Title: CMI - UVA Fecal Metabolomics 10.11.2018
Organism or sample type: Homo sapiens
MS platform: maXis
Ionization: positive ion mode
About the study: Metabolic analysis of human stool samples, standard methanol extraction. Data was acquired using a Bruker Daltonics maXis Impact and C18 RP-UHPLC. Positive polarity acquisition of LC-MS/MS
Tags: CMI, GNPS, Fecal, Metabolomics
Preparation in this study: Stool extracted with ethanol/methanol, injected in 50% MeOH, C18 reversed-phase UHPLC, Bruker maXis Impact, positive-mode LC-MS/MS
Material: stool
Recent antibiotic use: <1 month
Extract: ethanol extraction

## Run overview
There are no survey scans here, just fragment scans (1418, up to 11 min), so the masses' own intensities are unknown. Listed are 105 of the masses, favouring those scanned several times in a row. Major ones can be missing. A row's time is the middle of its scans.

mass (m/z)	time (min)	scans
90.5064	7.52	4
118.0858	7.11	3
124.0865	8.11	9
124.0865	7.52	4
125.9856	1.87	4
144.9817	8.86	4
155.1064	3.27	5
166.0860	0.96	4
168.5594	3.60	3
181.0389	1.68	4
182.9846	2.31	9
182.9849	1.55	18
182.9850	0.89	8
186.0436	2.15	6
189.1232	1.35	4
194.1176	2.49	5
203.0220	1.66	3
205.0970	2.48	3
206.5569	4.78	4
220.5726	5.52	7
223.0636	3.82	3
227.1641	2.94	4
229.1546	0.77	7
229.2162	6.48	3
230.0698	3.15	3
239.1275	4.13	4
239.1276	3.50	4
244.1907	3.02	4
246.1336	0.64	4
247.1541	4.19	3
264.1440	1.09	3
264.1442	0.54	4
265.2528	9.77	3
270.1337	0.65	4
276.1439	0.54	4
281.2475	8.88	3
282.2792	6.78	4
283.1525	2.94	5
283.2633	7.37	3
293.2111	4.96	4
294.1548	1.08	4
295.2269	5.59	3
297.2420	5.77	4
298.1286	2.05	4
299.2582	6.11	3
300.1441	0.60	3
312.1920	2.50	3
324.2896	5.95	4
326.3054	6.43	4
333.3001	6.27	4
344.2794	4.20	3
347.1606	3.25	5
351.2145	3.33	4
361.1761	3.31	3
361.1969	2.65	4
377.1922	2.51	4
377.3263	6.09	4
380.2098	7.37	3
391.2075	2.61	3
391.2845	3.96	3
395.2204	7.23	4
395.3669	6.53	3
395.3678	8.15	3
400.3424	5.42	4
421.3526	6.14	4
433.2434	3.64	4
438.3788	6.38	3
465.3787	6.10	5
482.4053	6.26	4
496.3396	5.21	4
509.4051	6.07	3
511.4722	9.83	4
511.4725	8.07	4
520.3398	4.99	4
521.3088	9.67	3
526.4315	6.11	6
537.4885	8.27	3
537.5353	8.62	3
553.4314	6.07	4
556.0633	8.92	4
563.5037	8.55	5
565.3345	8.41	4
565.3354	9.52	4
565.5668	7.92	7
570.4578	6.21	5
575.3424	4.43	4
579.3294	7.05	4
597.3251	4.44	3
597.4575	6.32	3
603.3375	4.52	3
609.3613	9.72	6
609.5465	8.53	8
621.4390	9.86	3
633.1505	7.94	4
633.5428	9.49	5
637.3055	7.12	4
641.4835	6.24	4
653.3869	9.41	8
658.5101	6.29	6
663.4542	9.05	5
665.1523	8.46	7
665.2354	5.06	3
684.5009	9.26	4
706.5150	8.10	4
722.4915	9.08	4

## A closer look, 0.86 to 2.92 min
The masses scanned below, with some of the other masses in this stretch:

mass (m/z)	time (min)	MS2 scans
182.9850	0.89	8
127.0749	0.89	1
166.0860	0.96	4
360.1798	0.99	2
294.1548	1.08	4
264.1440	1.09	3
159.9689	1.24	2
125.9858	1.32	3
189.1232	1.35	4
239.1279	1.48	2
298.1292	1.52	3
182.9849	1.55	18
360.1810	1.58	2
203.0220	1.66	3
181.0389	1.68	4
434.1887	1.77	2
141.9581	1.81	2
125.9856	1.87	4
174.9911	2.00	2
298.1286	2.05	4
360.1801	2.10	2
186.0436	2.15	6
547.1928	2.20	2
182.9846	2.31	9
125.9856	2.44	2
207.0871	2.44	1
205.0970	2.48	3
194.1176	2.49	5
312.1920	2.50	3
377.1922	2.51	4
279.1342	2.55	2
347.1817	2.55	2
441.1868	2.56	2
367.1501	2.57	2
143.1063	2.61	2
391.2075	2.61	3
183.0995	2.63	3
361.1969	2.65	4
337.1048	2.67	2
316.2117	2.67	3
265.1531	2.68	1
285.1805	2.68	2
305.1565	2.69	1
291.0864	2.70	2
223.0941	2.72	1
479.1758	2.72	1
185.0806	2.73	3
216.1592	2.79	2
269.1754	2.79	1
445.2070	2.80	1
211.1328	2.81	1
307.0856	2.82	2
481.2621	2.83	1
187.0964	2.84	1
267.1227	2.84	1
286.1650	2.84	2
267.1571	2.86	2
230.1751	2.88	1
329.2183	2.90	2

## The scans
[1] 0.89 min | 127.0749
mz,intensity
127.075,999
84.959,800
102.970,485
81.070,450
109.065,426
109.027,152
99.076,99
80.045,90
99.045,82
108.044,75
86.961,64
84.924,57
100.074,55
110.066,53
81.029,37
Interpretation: Likely formula C7H10O2 ([M+H]+, ion C7H11O2+).

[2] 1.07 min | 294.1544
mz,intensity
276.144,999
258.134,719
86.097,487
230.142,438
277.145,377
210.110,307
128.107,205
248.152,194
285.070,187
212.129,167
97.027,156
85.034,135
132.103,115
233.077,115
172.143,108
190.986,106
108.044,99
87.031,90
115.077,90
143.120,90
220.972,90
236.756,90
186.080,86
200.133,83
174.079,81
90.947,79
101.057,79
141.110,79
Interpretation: Composition C12H24NO7+; not identified further. Confidence 1.00.
Peak formulas, by exact mass:
276.144 C12H22NO6+ (H2O lost)
258.134 C12H20NO5+ (2 H2O lost)
128.107 C7H14NO+
108.044 C6H6NO+
86.097 C5H12N+

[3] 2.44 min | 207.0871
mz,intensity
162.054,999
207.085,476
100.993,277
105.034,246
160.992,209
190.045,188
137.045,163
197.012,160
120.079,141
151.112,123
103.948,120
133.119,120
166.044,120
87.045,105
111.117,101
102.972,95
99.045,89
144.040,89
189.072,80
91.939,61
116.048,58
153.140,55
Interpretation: Fragments with one fitting formula: 87.045 C4H7O2+.

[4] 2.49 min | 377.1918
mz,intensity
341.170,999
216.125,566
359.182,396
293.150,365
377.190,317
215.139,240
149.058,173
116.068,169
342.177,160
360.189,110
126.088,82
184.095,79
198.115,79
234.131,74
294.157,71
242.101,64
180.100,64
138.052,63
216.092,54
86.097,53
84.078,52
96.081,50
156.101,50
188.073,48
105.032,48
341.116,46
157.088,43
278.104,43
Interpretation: Likely formula C16H28N2O8 ([M+H]+, ion C16H29N2O8+). Confidence 0.95. Class: Carboxylic acids and derivatives.
Peak formulas, by exact mass:
377.190 precursor
360.189 C16H28N2O7+•
359.182 C16H27N2O7+ (H2O lost)
342.177 C16H26N2O6+•
341.170 C16H25N2O6+ (2 H2O lost)
293.150 C15H21N2O4+
242.101 C11H16NO5+
216.125 C13H16N2O+•
215.139 C10H19N2O3+
156.101 C8H14NO2+
96.081 C6H10N+
86.097 C5H12N+
Possible structures for C16H28N2O8 [M+H]+ (probability):
CC(C)C(NCC(=O)C(O)C(O)C(O)CO)C(=O)N1CCCC1C(=O)O (in silico) 0.11
something else 0.89

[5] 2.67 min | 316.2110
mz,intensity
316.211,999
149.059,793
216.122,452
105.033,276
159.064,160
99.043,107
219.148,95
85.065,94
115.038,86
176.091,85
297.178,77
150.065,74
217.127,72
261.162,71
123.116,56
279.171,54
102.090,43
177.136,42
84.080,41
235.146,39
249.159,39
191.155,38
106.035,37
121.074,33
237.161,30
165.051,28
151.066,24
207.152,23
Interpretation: Tentatively COC(=O)CCC(=O)OCCN1C(C)(C)CC(O)CC1(C)C or a related isomer (C16H29NO5, [M+H]+). Confidence 0.52.
Peak formulas, by exact mass:
316.211 precursor
216.122 C10H18NO4+
176.091 C7H14NO4+
149.059 C9H9O2+
123.116 C9H15+
115.038 C5H7O3+
105.033 C7H5O+
102.090 C5H12NO+
99.043 C5H7O2+
85.065 C5H9O+
84.080 C5H10N+
Possible structures for C16H29NO5 [M+H]+ (probability):
COC(=O)CCC(=O)OCCN1C(C)(C)CC(O)CC1(C)C 0.41
C=C(CC(=O)OC)OOCCN1C(C)(C)CC(O)CC1(C)C 0.07
COC(=O)CCC(=O)OCCN1C(C)(C)CCC(O)C1(C)C 0.05
something else 0.47

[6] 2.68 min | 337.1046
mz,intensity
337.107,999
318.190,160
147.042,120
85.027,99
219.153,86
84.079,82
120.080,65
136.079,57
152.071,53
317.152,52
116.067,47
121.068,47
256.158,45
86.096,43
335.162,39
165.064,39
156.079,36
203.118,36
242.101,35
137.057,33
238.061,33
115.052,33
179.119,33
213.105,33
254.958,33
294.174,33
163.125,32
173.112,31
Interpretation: Fragments with one fitting formula: 152.071 C8H10NO2+, 120.080 C8H10N+, 86.096 C5H12N+. Possible markers: 120.080 (phenylalanine immonium), 86.096 (leucine or isoleucine immonium).

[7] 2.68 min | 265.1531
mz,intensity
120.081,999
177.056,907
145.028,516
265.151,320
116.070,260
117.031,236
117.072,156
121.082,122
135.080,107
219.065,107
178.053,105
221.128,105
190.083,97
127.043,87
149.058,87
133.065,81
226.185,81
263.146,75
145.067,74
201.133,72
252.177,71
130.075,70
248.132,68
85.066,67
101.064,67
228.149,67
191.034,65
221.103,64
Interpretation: Likely formula C14H20N2O3 ([M+H]+, ion C14H21N2O3+). This scan alone may not settle the call. Confidence 0.80.
Peak formulas, by exact mass:
265.151 precursor
221.128 C12H17N2O2+ (C2H4O lost)
149.058 C9H9O2+
145.028 C9H5O2+
135.080 C9H11O+
133.065 C9H9O+
120.081 C8H10N+
116.070 C5H10NO2+

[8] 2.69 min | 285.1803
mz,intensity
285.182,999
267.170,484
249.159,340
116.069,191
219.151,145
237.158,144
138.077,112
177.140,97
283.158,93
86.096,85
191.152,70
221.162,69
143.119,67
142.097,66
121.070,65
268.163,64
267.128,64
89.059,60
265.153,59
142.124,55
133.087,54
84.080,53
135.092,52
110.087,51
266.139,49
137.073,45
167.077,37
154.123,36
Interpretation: Precursor loses H2O to 267.170, 2 H2O to 249.159. Fragments with one fitting formula: 138.077 C5H8N5+, 135.092 C8H11N2+, 86.096 C5H12N+. Possible markers: 86.096 (leucine or isoleucine immonium).

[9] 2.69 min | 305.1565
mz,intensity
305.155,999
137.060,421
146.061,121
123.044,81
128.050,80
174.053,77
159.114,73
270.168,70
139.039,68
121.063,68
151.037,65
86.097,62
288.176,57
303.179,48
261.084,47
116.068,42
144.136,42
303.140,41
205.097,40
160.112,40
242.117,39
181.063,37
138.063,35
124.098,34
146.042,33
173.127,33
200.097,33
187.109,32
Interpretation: Fragments with one fitting formula: 137.060 C8H9O2+, 123.044 C7H7O2+.

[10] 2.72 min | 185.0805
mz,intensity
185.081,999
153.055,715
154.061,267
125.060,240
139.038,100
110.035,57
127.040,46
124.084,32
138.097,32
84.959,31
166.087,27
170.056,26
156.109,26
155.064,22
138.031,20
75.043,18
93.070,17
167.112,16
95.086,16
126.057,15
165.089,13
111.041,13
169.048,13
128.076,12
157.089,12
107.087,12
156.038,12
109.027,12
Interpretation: Tentatively 3,4,5-Trimethoxyphenol, COc1cc(O)cc(OC)c1OC or a related isomer (C9H12O4, [M+H]+). This scan alone may not settle the call. Confidence 0.52.
Peak formulas, by exact mass:
185.081 precursor
154.061 C8H10O3+•
153.055 C8H9O3+ (CH4O lost)
139.038 C7H7O3+ (C2H6O lost)
125.060 C7H9O2+ (C2H4O2 lost)
Possible structures for C9H12O4 [M+H]+ (probability):
3,4,5-Trimethoxyphenol, COc1cc(O)cc(OC)c1OC 0.32
2,4,5-trimethoxyphenol, COc1cc(OC)c(OC)cc1O 0.08
2,3,5-trimethoxyphenol, COc1cc(O)c(OC)c(OC)c1 0.06
something else 0.54

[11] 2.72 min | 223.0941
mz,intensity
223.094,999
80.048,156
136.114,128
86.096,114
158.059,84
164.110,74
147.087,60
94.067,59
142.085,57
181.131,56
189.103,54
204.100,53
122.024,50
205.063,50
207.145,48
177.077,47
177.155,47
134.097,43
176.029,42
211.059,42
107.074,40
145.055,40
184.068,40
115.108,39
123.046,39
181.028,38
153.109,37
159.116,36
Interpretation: Fragments with one fitting formula: 86.096 C5H12N+. Possible markers: 86.096 (leucine or isoleucine immonium).

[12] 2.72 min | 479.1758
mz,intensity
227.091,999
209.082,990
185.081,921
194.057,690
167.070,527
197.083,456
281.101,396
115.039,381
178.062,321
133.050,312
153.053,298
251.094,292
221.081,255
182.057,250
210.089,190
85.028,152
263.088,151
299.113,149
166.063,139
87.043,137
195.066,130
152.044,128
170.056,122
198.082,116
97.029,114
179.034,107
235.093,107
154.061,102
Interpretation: [M+H]+ of C20H30O13; probably Kelampayoside A, COc1cc(OC2OC(COC3OCC(O)(CO)C3O)C(O)C(O)C2O)cc(OC)c1OC or a near isomer. Confidence 0.86.
Peak formulas, by exact mass:
281.101 C14H17O6+
227.091 C11H15O5+
221.081 C12H13O4+
194.057 C10H10O4+•
182.057 C9H10O4+•
179.034 C9H7O4+
178.062 C10H10O3+•
170.056 C8H10O4+•
167.070 C9H11O3+
154.061 C8H10O3+•
115.039 C5H7O3+
97.029 C5H5O2+
87.043 C4H7O2+
85.028 C4H5O2+
Possible structures for C20H30O13 [M+H]+ (probability):
Kelampayoside A, COc1cc(OC2OC(COC3OCC(O)(CO)C3O)C(O)C(O)C2O)cc(OC)c1OC 0.23
COc1cc(OC2OC(COC3OCC(O)C(O)C3O)C(O)C(O)C2O)cc(OC)c1OC 0.03
something else 0.74

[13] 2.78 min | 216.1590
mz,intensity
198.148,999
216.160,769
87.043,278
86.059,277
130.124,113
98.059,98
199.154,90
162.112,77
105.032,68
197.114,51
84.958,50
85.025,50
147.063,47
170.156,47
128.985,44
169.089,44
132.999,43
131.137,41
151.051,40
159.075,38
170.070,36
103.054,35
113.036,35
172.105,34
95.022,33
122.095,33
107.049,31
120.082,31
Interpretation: Likely formula C11H21NO3 ([M+H]+, ion C11H22NO3+). This scan alone may not settle the call. Confidence 0.89.
Peak formulas, by exact mass:
216.160 precursor
198.148 C11H20NO2+ (H2O lost)
162.112 C7H16NO3+ (C4H6 lost)
105.032 C7H5O+
98.059 C5H8NO+
87.043 C4H7O2+
86.059 C4H8NO+

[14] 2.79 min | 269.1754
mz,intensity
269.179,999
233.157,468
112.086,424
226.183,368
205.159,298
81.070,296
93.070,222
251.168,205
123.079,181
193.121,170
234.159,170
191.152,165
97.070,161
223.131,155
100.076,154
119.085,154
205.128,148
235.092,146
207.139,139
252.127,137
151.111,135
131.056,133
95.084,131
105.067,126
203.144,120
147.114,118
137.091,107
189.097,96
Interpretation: Precursor loses CH2O2 + H2O to 205.159. Fragments with one fitting formula: 151.111 C10H15O+, 119.085 C9H11+, 93.070 C7H9+, 81.070 C6H9+.

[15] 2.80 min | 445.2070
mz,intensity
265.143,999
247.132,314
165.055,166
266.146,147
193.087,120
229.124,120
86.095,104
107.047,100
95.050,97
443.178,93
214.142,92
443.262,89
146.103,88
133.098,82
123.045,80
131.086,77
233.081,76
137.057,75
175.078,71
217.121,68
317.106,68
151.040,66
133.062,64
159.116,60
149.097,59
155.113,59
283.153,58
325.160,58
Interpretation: Precursor loses C6H12O6 to 265.143. Fragments with one fitting formula: 159.116 C12H15+, 131.086 C10H11+.

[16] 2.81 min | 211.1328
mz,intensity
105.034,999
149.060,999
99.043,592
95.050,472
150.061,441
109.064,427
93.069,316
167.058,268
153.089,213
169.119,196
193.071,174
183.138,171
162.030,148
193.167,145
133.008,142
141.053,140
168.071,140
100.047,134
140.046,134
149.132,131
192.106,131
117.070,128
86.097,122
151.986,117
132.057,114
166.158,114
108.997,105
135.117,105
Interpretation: Precursor loses CO to 183.138. Fragments with one fitting formula: 149.132 C11H17+, 93.069 C7H9+.

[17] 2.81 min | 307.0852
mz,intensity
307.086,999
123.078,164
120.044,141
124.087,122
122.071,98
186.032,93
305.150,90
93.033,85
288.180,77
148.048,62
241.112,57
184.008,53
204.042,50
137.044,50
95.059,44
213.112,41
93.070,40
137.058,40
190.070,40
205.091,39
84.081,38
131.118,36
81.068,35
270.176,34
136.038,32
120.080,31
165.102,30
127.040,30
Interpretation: Likely formula C13H14N4O3S ([M+H]+, ion C13H15N4O3S+). Confidence 0.93.
Peak formulas, by exact mass:
307.086 precursor
213.112 C12H13N4+ (CH2O3S lost)
205.091 C12H15NS+•
186.032 C11H6O3+•
165.102 C9H13N2O+
137.058 C8H9O2+
136.038 C5H4N4O+•
123.078 C6H9N3+•
122.071 C6H8N3+
120.080 C8H10N+
120.044 C7H6NO+
93.070 C7H9+
93.033 C6H5O+
84.081 C5H10N+
Possible structures for C13H14N4O3S [M+H]+ (probability):
formylsulfamethin, Cc1cc(NS(=O)(=O)c2ccc(NC=O)cc2)nc(C)n1 0.22
Cc1cc(C)nc(NS(=O)(=O)c2ccc(NC=O)cc2)n1 0.12
C=Nc1ccc(S(=O)(=O)Nc2nc(C)cc(C)n2)cc1O (in silico) 0.08
4-[(4,6-dimethylpyrimidin-2-yl)sulfamoyl]benzamide, Cc1cc(C)nc(NS(=O)(=O)c2ccc(C(N)=O)cc2)n1 0.05
something else 0.53

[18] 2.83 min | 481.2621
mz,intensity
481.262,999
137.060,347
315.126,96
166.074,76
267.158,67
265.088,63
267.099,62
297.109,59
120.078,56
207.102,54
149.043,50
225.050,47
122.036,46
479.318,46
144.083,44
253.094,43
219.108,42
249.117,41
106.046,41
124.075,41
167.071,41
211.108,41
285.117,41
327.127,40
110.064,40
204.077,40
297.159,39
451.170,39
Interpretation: Ion formula probably C20H42NaO11+. Another ion of the same compound would help confirm this.

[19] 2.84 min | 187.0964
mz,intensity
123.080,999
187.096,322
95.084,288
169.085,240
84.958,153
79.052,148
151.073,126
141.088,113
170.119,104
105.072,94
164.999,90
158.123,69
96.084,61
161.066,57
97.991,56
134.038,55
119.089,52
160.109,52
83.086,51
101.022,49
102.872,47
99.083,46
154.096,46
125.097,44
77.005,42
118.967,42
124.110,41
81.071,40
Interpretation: Likely formula C9H14O4 ([M+H]+, ion C9H15O4+). This scan alone may not settle the call. Confidence 0.84.
Peak formulas, by exact mass:
187.096 precursor
169.085 C9H13O3+ (H2O lost)
123.080 C8H11O+ (CH2O2 + H2O lost)
101.022 C4H5O3+ (C5H10O lost)
95.084 C7H11+ (C2H4O4 lost)
83.086 C6H11+

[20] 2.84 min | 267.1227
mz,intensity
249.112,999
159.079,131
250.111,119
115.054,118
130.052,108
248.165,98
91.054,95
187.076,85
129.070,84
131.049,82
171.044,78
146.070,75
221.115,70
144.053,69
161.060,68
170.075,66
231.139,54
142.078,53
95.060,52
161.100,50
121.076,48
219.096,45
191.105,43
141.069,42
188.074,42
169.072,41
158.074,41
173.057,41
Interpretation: Ion formula probably C14H19O5+. Confidence 0.83.
Peak formulas, by exact mass:
249.112 C14H17O4+ (H2O lost)
171.044 C11H7O2+
141.069 C11H9+
131.049 C9H7O+
129.070 C10H9+
115.054 C9H7+
91.054 C7H7+

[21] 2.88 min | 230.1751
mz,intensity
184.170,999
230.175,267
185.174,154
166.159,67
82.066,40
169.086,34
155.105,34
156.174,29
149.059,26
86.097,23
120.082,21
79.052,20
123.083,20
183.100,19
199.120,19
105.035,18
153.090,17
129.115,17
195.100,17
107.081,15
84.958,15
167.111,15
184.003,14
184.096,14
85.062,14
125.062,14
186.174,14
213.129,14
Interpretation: Likely formula C12H23NO3 ([M+H]+, ion C12H24NO3+). Confidence 0.94.
Peak formulas, by exact mass:
230.175 precursor
184.170 C11H22NO+ (CH2O2 lost)
166.159 C11H20N+ (CH2O2 + H2O lost)
82.066 C5H8N+

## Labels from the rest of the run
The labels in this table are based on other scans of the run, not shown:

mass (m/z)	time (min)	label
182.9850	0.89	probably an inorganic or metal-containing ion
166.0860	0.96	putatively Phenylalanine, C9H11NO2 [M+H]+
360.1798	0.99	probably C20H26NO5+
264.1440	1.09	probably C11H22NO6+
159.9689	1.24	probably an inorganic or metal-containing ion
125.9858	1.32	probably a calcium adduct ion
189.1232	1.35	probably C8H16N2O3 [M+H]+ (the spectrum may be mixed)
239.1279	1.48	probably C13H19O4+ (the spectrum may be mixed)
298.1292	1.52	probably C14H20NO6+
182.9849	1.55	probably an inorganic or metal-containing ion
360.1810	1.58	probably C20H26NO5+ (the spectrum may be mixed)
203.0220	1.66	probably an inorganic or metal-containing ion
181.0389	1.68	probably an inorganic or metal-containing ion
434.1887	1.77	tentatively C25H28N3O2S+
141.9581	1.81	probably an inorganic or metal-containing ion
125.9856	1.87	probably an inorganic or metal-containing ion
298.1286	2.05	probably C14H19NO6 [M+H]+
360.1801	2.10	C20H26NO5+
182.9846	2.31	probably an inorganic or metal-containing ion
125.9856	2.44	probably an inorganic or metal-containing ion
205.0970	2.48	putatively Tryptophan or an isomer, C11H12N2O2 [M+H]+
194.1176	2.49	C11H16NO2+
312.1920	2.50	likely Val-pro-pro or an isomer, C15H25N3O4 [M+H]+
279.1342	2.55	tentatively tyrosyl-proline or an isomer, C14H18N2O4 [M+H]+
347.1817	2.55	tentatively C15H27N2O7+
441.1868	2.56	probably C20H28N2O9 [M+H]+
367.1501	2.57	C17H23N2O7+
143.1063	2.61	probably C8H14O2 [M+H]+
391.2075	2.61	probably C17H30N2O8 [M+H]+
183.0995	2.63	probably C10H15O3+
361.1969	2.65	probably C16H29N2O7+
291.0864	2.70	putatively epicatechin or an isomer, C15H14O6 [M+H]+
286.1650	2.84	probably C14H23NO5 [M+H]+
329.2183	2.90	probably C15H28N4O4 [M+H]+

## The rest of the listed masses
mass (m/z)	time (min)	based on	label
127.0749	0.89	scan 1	probably C7H10O2 [M+H]+
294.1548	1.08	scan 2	C12H24NO7+
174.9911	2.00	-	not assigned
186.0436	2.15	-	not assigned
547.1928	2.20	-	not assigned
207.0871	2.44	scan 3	not assigned
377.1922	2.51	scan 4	probably C16H28N2O8 [M+H]+
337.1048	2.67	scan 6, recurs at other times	not assigned (perhaps background, or a peak's tail)
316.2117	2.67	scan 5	tentatively COC(=O)CCC(=O)OCCN1C(C)(C)CC(O)CC1(C)C or an isomer, C16H29NO5 [M+H]+, usually a lab contaminant
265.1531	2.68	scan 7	probably C14H20N2O3 [M+H]+
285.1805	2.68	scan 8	not assigned
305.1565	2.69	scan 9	not assigned
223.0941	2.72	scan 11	not assigned
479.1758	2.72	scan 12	likely Kelampayoside A or an isomer, C20H30O13 [M+H]+
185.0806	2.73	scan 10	tentatively 3,4,5-Trimethoxyphenol or an isomer, C9H12O4 [M+H]+
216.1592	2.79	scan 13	probably C11H21NO3 [M+H]+
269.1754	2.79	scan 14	not assigned
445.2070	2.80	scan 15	not assigned
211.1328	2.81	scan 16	not assigned
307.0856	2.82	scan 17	probably C13H14N4O3S [M+H]+
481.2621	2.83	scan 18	tentatively C20H42NaO11+
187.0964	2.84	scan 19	probably C9H14O4 [M+H]+
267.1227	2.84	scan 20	tentatively C14H19O5+
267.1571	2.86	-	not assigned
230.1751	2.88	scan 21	probably C12H23NO3 [M+H]+